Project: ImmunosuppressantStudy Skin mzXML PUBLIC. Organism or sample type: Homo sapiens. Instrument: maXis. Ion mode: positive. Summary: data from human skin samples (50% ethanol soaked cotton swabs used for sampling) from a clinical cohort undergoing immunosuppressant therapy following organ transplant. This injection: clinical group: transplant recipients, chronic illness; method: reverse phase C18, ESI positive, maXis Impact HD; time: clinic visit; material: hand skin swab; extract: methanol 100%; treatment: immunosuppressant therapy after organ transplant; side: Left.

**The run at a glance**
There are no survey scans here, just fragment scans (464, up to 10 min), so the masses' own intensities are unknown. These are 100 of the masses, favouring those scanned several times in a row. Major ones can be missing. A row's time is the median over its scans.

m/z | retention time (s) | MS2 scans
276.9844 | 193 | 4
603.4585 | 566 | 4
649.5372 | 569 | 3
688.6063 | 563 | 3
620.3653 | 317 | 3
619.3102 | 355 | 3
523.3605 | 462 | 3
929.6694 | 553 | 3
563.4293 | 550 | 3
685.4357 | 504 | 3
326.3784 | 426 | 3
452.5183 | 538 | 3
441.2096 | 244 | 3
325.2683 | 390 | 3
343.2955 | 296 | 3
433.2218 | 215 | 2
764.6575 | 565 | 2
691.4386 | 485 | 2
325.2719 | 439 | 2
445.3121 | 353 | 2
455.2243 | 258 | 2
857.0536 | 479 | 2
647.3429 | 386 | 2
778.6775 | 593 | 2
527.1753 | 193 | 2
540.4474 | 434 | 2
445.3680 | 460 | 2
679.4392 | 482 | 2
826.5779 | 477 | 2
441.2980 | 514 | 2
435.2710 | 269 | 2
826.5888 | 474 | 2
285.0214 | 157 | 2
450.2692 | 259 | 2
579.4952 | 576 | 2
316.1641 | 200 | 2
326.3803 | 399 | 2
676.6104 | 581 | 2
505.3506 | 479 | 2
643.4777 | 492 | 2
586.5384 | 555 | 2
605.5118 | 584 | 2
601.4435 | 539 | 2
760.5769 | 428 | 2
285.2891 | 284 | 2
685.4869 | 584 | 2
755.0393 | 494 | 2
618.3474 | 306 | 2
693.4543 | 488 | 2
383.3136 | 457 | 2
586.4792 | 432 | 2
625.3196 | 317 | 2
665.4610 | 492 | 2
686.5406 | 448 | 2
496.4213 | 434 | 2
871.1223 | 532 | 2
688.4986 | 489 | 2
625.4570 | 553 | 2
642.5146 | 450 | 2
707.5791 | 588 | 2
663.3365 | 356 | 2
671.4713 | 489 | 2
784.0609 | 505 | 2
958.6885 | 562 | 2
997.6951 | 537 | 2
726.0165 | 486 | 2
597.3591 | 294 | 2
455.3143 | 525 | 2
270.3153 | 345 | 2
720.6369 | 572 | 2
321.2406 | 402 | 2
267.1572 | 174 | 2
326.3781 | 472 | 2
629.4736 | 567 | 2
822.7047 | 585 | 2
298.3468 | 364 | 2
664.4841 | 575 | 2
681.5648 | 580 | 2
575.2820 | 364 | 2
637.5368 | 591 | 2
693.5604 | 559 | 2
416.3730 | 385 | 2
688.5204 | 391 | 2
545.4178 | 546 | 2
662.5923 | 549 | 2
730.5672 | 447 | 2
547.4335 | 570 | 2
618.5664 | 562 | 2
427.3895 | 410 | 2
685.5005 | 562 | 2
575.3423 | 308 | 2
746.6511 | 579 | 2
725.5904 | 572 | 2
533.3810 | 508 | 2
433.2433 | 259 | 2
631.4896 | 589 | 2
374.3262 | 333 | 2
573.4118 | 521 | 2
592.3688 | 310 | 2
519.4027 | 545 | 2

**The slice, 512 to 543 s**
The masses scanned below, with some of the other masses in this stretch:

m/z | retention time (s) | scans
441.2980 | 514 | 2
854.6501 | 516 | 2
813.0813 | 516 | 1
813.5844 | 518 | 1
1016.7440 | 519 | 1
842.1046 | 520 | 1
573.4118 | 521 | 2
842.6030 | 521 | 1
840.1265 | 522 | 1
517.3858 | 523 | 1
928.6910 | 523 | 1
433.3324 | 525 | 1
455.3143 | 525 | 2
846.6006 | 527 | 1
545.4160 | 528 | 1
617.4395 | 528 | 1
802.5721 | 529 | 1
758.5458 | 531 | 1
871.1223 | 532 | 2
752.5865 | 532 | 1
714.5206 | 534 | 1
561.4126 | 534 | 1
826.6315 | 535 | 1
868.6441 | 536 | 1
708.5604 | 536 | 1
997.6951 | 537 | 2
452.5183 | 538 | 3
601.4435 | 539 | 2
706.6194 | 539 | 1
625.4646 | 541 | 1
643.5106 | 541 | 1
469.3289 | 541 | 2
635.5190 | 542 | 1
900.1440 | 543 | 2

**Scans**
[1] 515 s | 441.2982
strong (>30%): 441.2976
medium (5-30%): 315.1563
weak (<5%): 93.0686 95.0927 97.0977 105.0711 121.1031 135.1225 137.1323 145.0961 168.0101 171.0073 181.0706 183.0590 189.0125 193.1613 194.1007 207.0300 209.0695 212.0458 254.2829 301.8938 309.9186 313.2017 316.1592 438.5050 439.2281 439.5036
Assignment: Ion formula probably C26H42NaO4+.
Chance of each structure for C26H42O4 [M+Na]+:
- Diisononyl phthalate, CC(C)CCCCCCOC(=O)c1ccccc1C(=O)OCCCCCCC(C)C: 34%
- CCCCC(CC)CCOC(=O)c1ccccc1C(=O)OCC(C)CCC(C)CC: 6%
- CCCC(C)CC(C)COC(=O)c1ccccc1C(=O)OCCCC(C)CC(C)C: 5%
- Bis(3,5,5-trimethylhexyl) phthalate, CC(CCOC(=O)c1ccccc1C(=O)OCCC(C)CC(C)(C)C)CC(C)(C)C: 3%
- other: 52%
Peak formulas, by exact mass:
- 137.1323 = C10H17+
- 315.1563 = C17H24NaO4+
- 441.2976 = precursor

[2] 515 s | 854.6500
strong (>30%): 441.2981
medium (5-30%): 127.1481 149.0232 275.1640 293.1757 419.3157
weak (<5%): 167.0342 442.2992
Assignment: [2M+NH4]+ of C26H42O4; a weak lead is Diisononyl phthalate, CC(C)CCCCCCOC(=O)c1ccccc1C(=O)OCCCCCCC(C)C or something close to it. This ion alone may not settle the call.
Peak formulas, by exact mass:
- 127.1481 = C9H19+
- 149.0232 = C8H5O3+
- 167.0342 = C8H7O4+
- 275.1640 = C17H23O3+
- 293.1757 = C17H25O4+
- 419.3157 = C26H43O4+
- 441.2981 = C28H41O4+

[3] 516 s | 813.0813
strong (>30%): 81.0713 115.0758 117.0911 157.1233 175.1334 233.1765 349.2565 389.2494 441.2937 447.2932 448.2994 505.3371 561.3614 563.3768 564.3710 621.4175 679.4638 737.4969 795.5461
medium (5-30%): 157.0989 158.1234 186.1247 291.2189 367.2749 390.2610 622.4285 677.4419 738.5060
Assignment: By mass alone: 157.1233 C9H17O2+, 115.0758 C6H11O2+. No formula scored well. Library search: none.

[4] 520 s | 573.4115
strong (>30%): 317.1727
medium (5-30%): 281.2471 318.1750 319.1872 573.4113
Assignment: Likely formula C33H58O6 ([M+Na]+, ion C33H58NaO6+).
Peak formulas, by exact mass:
- 281.2471 = C18H33O2+
- 317.1727 = C17H26NaO4+
- 319.1872 = C17H28NaO4+
- 573.4113 = precursor

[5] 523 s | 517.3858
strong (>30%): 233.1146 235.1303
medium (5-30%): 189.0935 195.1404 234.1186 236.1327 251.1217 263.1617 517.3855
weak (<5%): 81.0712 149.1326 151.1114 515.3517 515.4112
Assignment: Likely formula C30H54O5 ([M+Na]+, ion C30H54NaO5+). A better scan would help confirm this.
Peak formulas, by exact mass:
- 149.1326 = C11H17+
- 151.1114 = C10H15O+
- 233.1146 = C12H18NaO3+
- 235.1303 = C12H20NaO3+
- 263.1617 = C14H24NaO3+
- 517.3855 = precursor

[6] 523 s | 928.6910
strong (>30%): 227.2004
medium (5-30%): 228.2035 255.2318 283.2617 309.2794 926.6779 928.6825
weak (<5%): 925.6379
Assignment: Likely formula C48H94O15 ([M+NH4]+, ion C48H98NO15+). Likely class: Glycerolipids. A better scan would help confirm this.
Chance of each structure for C48H94O15 [M+NH4]+:
- CCCCCCCCCCCC(=O)OCCOCCOCCOCCOCCOCCOCCOCCOCCOCCOCCOCCOC(=O)CCCCCCCCCCC: 43%
- CCCCCCCCCCCCCC(=O)OCCOCCOCCOCCOCCOCCOCCOCCOCCOCCOCCOCCOC(=O)CCCCCCCCC (in silico): 4%
- other: 53%
Peak formulas, by exact mass:
- 227.2004 = C14H27O2+
- 255.2318 = C16H31O2+
- 283.2617 = C18H35O2+
- 309.2794 = C20H37O2+

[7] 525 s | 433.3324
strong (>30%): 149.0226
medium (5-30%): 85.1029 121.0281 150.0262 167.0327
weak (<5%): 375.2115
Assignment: Likely formula C27H44O4 ([M+H]+, ion C27H45O4+). Likely class: Benzene and substituted derivatives.
Peak formulas, by exact mass:
- 121.0281 = C7H5O2+
- 149.0226 = C8H5O3+

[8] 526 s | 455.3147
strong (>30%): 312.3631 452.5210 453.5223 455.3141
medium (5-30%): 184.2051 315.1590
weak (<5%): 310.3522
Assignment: Elutes with scan 7, and together they fit one molecule, C27H44O4, as [M+H]+ there and [M+Na]+ here. That would make the ion C27H44NaO4+.

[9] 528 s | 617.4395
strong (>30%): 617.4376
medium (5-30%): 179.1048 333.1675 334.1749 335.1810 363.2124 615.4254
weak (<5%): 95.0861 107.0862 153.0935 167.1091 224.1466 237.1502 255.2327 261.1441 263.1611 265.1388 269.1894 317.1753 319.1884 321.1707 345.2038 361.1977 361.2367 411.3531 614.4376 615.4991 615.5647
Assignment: By mass alone: 107.0862 C8H11+, 95.0861 C7H11+. No formula scored well. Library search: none.

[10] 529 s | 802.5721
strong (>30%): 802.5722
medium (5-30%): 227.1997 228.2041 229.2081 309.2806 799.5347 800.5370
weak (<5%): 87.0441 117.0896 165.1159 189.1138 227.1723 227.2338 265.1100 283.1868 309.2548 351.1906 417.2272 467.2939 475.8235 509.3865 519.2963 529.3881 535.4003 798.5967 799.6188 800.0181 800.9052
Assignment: Ion formula probably C42H82NaO12+. What was isolated is the M+1 isotope of that ion.

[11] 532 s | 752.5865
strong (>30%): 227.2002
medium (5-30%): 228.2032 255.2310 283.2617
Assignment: Likely formula C40H78O11 ([M+NH4]+, ion C40H82NO11+).
Chance of each structure for C40H78O11 [M+NH4]+:
- CCCCCCCCCCCC(=O)OCCOCCOCCOCCOCCOCCOCCOCCOC(=O)CCCCCCCCCCC: 51%
- CCCCCCCCCCCCCC(=O)OCCOCCOCCOCCOCCOCCOCCOCCOC(=O)CCCCCCCCC (in silico): 6%
- other: 43%
Peak formulas, by exact mass:
- 227.2002 = C14H27O2+
- 255.2310 = C16H31O2+
- 283.2617 = C18H35O2+

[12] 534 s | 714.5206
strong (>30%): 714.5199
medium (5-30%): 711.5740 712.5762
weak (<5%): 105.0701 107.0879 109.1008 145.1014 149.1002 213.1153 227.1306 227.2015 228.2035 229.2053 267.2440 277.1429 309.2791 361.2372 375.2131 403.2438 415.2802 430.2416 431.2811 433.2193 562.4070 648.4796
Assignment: By mass alone: 145.1014 C11H13+, 109.1008 C8H13+, 105.0701 C8H9+. No formula scored well. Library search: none.

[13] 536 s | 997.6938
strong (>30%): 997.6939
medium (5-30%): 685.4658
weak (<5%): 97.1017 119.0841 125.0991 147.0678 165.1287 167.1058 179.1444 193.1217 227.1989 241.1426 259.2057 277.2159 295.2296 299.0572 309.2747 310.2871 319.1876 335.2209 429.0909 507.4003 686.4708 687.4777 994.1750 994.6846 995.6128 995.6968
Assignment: By mass alone: 97.1017 C7H13+. No formula scored well. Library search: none.

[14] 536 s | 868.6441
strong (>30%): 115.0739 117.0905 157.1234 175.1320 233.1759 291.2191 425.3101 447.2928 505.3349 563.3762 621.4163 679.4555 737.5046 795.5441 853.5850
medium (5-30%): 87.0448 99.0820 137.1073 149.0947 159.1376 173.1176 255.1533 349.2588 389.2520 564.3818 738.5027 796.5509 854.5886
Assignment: By mass alone: 137.1073 C8H13N2+, 87.0448 C4H7O2+. No formula scored well. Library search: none.

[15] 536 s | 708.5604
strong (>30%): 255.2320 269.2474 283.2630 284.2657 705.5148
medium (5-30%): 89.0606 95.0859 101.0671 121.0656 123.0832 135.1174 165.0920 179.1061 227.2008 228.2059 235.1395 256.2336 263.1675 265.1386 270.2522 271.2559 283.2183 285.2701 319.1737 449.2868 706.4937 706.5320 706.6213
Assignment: Likely formula C38H74O10 ([M+NH4]+, ion C38H78NO10+). A better scan would help confirm this.
Peak formulas, by exact mass:
- 95.0859 = C7H11+
- 121.0656 = C8H9O+
- 135.1174 = C10H15+
- 165.0920 = C10H13O2+
- 179.1061 = C11H15O2+
- 227.2008 = C14H27O2+
- 255.2320 = C16H31O2+
- 269.2474 = C17H33O2+
- 283.2630 = C18H35O2+
- 319.1737 = C15H27O7+

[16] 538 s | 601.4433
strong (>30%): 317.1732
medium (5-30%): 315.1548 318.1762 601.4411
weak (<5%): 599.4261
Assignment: Ion formula probably C37H61O6+. A better scan would help confirm this.
Peak formulas, by exact mass:
- 317.1732 = C19H25O4+
- 601.4411 = precursor

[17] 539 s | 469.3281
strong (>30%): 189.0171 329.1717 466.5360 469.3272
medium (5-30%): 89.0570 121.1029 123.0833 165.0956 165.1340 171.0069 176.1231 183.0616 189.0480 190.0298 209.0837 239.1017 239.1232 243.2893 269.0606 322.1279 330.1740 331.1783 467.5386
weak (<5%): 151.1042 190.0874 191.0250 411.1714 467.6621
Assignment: Likely formula C28H46O4 ([M+Na]+, ion C28H46NaO4+).

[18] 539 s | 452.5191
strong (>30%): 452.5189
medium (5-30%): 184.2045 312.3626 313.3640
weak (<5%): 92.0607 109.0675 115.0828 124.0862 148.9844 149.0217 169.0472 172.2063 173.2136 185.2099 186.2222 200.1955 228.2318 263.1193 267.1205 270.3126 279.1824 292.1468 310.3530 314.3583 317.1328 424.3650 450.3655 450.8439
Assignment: Likely formula C31H66N ([M]+, ion C31H66N+).

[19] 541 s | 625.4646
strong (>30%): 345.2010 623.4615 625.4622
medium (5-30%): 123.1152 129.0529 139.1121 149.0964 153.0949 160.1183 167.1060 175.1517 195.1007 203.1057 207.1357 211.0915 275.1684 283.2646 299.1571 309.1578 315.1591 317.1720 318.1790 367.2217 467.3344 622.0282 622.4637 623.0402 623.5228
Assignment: Ion formula probably C34H66NaO8+. This ion alone may not settle the call.

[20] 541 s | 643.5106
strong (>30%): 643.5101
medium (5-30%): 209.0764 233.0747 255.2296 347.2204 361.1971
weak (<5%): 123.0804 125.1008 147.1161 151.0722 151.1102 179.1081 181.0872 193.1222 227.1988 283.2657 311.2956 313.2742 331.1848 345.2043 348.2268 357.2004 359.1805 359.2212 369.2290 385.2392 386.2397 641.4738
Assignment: Ion formula probably C35H72NaO8+. This ion alone may not settle the call.

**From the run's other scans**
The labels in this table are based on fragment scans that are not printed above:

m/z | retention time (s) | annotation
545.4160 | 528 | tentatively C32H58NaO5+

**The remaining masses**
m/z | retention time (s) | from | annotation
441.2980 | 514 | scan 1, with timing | probably [M+Na]+ of the molecule that gives 854.6501 (tentatively Diisononyl phthalate or an isomer), usually a lab contaminant
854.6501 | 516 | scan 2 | tentatively Diisononyl phthalate or an isomer, C26H42O4 [2M+NH4]+, usually a lab contaminant
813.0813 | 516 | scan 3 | unknown
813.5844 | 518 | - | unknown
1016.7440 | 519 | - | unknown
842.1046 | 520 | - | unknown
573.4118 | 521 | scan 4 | probably C33H58O6 [M+Na]+
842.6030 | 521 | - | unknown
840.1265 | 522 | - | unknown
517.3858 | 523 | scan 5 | probably C30H54O5 [M+Na]+
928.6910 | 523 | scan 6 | probably C48H94O15 [M+NH4]+
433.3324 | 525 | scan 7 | probably C27H44O4 [M+H]+
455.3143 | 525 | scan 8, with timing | probably [M+Na]+ of the molecule that gives 433.3324 (C27H44O4)
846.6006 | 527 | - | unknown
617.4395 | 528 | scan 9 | unknown
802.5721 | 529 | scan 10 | perhaps an isotope peak of C42H82NaO12+
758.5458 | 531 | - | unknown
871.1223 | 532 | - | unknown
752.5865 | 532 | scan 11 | probably C40H78O11 [M+NH4]+
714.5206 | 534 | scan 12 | unknown
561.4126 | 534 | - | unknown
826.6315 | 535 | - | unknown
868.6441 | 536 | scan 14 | unknown
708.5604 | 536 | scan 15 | probably C38H74O10 [M+NH4]+
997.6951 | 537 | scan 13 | unknown
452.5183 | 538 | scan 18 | probably C31H66N [M]+
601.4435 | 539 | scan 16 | tentatively C37H61O6+
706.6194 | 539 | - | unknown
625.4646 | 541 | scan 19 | tentatively C34H66NaO8+
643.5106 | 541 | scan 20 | tentatively C35H72NaO8+
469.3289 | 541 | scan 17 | probably C28H46O4 [M+Na]+
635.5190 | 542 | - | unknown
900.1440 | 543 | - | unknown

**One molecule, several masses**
- At 516 s, 2 masses probably come from one molecule, tentatively Diisononyl phthalate or an isomer (C26H42O4), usually a lab contaminant: 854.6501 [2M+NH4]+ and 441.2980 [M+Na]+.
- At 525 s, 2 masses probably come from one molecule, C27H44O4: 433.3324 [M+H]+ and 455.3143 [M+Na]+.